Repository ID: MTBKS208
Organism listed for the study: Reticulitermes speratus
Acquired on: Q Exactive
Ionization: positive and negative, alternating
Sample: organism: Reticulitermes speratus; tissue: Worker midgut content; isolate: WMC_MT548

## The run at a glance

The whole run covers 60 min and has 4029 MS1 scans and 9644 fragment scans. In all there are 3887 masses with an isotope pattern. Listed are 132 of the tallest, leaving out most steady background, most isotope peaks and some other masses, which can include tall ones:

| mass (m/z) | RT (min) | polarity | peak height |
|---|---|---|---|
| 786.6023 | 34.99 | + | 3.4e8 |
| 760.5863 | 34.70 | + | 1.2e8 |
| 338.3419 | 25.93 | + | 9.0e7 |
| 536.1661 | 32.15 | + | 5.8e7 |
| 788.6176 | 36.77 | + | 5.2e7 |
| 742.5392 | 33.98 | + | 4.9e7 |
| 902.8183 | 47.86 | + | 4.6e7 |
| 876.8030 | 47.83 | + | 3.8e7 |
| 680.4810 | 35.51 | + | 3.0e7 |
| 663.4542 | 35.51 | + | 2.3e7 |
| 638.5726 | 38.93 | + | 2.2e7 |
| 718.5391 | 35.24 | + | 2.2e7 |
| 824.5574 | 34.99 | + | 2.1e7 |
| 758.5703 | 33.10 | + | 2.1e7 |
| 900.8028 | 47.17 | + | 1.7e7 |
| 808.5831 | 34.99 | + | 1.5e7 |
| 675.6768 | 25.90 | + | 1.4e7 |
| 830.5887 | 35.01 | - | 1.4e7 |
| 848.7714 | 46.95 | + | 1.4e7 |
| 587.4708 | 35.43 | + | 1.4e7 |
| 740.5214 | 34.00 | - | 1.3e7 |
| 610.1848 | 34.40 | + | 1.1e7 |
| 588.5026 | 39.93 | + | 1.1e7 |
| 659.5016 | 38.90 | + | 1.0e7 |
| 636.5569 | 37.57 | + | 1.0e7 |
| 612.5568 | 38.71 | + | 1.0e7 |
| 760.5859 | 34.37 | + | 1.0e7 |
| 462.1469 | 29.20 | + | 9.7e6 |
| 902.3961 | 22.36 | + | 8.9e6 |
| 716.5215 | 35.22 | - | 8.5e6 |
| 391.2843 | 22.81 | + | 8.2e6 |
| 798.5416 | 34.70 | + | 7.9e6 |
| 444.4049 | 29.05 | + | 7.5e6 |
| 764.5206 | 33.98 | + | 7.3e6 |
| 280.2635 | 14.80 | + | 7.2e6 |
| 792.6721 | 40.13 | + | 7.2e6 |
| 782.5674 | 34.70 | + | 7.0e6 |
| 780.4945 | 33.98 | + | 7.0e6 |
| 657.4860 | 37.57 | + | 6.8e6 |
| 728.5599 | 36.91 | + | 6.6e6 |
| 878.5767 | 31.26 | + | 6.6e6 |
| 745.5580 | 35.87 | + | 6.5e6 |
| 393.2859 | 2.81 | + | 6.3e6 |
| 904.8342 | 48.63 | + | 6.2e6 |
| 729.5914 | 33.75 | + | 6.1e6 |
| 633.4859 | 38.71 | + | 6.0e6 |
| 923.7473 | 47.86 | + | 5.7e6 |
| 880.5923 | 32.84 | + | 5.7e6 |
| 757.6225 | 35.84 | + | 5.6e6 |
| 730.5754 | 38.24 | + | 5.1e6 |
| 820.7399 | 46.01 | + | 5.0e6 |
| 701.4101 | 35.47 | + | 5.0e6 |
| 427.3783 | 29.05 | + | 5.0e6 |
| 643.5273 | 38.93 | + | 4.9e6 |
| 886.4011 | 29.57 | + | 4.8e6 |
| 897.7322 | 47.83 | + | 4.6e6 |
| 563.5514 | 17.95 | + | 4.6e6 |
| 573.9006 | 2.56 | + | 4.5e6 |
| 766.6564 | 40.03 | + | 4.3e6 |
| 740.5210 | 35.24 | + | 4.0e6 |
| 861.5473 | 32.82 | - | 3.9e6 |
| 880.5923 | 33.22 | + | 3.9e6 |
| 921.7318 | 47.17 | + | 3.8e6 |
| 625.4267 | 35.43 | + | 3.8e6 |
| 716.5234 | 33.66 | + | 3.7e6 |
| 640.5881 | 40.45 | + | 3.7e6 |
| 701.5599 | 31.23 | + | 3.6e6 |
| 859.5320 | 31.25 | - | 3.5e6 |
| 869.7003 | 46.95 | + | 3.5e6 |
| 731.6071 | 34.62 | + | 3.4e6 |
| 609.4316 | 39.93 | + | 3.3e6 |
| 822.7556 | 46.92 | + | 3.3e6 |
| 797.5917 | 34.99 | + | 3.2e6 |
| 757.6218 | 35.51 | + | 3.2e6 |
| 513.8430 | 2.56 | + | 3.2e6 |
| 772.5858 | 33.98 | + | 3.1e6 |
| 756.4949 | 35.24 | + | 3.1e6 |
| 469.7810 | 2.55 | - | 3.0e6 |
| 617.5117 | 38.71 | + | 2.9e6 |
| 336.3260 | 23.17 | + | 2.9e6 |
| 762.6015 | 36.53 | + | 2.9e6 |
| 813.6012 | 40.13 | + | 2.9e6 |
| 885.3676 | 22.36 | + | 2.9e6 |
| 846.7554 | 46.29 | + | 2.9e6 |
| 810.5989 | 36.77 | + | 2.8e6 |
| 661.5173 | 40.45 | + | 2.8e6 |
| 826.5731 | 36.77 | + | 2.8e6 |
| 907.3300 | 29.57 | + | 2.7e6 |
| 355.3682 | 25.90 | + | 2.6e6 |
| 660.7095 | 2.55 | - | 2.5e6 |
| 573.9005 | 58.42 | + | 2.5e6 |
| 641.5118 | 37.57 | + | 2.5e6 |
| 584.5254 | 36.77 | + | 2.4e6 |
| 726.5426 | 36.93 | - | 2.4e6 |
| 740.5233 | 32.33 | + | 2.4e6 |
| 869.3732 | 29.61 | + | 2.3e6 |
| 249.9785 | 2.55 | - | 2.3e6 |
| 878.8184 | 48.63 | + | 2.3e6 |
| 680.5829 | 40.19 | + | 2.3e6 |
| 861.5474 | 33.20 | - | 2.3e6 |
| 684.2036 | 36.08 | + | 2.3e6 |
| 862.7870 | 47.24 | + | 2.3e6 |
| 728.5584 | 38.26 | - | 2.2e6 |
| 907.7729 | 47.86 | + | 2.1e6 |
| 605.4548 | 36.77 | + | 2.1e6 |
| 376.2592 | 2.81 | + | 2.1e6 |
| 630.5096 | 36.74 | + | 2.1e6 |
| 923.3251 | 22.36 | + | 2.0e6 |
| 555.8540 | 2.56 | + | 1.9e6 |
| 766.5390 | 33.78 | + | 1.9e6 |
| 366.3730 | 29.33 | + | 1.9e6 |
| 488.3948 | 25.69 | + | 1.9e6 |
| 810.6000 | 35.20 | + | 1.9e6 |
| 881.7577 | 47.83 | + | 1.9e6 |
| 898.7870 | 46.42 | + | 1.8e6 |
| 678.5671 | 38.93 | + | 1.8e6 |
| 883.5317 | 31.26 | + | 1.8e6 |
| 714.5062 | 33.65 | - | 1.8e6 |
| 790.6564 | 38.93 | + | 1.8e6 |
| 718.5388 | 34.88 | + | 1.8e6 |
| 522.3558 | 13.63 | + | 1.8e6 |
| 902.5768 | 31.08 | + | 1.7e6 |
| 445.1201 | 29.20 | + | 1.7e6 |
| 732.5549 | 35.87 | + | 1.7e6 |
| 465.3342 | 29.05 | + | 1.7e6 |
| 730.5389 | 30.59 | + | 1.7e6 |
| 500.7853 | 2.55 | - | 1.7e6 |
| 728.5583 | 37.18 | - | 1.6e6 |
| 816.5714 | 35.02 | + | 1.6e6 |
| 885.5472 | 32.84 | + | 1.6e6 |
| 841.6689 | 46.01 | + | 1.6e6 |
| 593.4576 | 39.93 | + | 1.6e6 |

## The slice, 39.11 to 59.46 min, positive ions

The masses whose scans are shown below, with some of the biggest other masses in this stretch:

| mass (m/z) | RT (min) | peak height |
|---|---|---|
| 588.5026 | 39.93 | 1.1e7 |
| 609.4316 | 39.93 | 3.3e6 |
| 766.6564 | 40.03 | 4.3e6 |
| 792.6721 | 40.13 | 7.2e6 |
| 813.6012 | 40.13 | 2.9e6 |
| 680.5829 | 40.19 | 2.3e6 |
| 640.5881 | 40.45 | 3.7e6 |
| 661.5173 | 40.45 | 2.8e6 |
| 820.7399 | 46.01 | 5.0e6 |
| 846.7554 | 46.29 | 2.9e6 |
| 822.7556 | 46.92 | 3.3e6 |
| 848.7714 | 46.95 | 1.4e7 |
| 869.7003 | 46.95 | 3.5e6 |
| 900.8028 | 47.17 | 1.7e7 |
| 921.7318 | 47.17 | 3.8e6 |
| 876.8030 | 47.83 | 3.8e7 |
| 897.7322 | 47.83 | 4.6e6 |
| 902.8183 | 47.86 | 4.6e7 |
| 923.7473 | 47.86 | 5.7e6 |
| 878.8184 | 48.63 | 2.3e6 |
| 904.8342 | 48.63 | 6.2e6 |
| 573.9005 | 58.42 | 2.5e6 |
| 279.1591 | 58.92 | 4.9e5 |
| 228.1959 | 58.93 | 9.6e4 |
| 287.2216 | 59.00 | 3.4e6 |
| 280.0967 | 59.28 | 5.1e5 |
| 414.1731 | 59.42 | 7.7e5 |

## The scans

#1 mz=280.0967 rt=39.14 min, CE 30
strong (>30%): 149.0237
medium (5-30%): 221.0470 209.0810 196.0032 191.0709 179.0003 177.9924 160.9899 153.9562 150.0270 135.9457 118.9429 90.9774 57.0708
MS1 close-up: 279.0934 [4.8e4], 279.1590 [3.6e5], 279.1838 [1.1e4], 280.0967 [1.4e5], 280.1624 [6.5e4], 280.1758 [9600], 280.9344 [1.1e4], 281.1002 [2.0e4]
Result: Tentative formulas, best first: C17H14NO3+ 0.28.

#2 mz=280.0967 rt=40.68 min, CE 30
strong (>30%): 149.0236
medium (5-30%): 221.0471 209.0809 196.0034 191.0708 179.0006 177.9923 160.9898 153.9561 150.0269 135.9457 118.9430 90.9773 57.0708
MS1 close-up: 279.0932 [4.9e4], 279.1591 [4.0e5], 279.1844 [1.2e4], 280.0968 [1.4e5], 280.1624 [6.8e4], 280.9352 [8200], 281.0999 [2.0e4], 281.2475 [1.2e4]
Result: Tentative formulas, best first: C17H14NO3+ 0.49.

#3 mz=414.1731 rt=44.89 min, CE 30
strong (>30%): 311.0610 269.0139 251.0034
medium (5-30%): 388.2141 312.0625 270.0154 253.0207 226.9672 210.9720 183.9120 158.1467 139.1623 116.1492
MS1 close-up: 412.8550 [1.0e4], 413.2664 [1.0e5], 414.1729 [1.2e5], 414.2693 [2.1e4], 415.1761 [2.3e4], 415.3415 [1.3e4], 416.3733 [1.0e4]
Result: Reads as iron adduct ion (FeC16H38O6S+).

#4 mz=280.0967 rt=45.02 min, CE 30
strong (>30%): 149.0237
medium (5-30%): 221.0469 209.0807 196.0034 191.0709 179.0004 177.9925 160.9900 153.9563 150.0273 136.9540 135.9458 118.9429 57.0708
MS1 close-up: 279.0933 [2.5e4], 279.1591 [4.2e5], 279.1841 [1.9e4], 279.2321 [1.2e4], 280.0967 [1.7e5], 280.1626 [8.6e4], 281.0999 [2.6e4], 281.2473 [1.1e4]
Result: Tentative formulas, best first: C17H14NO3+ 0.49.

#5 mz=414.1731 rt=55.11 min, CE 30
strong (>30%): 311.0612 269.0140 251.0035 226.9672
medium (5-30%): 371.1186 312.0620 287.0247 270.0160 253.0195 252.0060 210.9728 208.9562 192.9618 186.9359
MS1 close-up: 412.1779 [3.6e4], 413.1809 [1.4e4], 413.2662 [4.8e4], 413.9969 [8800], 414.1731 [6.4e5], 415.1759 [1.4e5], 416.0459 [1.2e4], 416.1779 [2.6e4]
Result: Reads as iron adduct ion (FeC16H38O6S+).

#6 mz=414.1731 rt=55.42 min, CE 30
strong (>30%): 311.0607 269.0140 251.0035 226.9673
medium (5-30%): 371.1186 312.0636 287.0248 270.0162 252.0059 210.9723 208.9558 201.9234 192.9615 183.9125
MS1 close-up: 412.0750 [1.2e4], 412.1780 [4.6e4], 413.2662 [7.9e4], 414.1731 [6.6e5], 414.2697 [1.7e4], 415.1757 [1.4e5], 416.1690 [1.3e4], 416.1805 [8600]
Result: Reads as iron adduct ion (FeC16H38O6S+).

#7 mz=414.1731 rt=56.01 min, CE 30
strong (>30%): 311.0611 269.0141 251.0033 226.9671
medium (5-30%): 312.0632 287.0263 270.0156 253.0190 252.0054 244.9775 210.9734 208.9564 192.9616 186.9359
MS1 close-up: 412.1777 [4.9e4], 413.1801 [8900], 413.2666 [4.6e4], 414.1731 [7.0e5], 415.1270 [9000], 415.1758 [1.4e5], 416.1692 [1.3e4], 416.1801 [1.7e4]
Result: Reads as iron adduct ion (FeC16H38O6S+).

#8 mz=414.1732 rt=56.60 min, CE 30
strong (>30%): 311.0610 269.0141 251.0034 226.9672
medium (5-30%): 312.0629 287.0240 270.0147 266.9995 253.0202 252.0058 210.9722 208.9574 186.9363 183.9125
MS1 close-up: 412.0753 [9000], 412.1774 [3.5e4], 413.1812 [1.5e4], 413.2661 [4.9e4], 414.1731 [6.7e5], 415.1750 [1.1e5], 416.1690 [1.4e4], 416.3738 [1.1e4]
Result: Reads as iron adduct ion (FeC16H38O6S+).

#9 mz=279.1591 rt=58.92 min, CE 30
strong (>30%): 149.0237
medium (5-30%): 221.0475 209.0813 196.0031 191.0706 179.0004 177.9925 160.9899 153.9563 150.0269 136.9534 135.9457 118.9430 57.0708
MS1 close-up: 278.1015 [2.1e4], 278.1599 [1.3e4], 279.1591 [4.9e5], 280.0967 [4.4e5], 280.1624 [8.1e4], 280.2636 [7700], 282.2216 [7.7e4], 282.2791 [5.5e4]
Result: Likely formula C16H22O4 ([M+H]+, ion C16H23O4+). Class: Benzene and substituted derivatives.
Fragment ions:
  m/z 209.0813 C11H13O4+ (loss of C5H10)
  m/z 191.0706 C11H11O3+ (loss of C5H12O)
  m/z 149.0237 C8H5O3+
  m/z 57.0708 C4H9+

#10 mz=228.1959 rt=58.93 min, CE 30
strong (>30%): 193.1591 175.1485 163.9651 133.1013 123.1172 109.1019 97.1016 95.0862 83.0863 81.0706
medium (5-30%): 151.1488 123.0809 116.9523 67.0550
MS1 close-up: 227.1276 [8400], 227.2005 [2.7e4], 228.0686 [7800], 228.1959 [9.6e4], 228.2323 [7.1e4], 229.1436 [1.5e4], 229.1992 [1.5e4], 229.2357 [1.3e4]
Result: Composition C13H26NO2+; not identified further.
Fragment ions:
  m/z 193.1591 C13H21O+ (loss of H2O + NH3)
  m/z 175.1485 C13H19+ (loss of 2 H2O + NH3)
  m/z 151.1488 C11H19+ (loss of C2H7NO2)
  m/z 133.1013 C10H13+
  m/z 123.1172 C9H15+
  m/z 123.0809 C8H11O+
  m/z 109.1019 C8H13+
  m/z 97.1016 C7H13+
  m/z 95.0862 C7H11+
  m/z 83.0863 C6H11+
  m/z 81.0706 C6H9+
  m/z 67.0550 C5H7+

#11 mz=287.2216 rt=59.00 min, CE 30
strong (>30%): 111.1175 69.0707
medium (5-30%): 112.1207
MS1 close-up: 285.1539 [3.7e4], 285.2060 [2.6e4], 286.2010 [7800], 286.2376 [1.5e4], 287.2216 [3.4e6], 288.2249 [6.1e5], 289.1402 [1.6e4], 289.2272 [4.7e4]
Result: Level 2: 2,2,4-Trimethyl-1,3-pentadienol diisobutyrate | C16H30O4 | [M+H]+ | CC(C)C(=O)OCC(C)(C)C(OC(=O)C(C)C)C(C)C. Compound class: Organic acids and derivatives / Carboxylic acids and derivatives.
Fragment ions:
  m/z 111.1175 C8H15+
  m/z 69.0707 C5H9+

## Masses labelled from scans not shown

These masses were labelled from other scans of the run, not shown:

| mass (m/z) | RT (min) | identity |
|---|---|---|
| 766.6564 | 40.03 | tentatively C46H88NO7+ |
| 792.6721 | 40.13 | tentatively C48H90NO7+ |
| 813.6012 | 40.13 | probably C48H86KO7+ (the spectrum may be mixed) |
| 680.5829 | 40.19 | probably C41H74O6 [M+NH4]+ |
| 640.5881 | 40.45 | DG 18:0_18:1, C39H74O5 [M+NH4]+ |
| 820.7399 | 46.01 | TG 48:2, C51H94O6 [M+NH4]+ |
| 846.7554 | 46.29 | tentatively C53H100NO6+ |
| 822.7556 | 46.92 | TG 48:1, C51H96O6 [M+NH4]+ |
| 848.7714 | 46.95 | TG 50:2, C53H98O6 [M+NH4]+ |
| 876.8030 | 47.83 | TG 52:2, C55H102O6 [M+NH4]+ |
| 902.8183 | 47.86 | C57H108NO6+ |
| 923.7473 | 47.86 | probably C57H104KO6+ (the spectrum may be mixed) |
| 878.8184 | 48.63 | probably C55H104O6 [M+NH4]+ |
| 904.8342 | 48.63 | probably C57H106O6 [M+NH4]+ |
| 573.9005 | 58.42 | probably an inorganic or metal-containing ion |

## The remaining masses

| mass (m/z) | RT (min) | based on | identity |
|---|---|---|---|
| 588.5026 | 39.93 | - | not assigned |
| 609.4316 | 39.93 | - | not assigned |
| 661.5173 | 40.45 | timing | probably [M+K]+ of the molecule that gives 640.5881 (DG 18:0_18:1) |
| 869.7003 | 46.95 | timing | probably [M+K]+ of the molecule that gives 848.7714 (TG 50:2) |
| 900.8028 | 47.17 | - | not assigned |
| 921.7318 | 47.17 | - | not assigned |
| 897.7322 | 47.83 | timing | probably [M+K]+ of the molecule that gives 876.8030 (TG 52:2) |
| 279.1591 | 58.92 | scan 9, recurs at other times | probably C16H22O4 [M+H]+ (perhaps background, or a peak's tail) |
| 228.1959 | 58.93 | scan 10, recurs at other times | C13H26NO2+ (perhaps background, or a peak's tail) |
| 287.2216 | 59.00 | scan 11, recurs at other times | putatively 2,2,4-Trimethyl-1,3-pentadienol diisobutyrate, C16H30O4 [M+H]+, usually a lab contaminant (perhaps background, or a peak's tail) |
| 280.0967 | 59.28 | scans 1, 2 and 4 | not assigned |
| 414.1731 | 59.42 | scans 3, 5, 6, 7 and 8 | probably an iron adduct ion |

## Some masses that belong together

- At 40.45 min, 2 masses probably come from one molecule, DG 18:0_18:1 (C39H74O5): 640.5881 [M+NH4]+ and 661.5173 [M+K]+.
- At 46.95 min, 2 masses probably come from one molecule, TG 50:2 (C53H98O6): 848.7714 [M+NH4]+ and 869.7003 [M+K]+.
- At 47.83 min, 2 masses probably come from one molecule, TG 52:2 (C55H102O6): 876.8030 [M+NH4]+ and 897.7322 [M+K]+.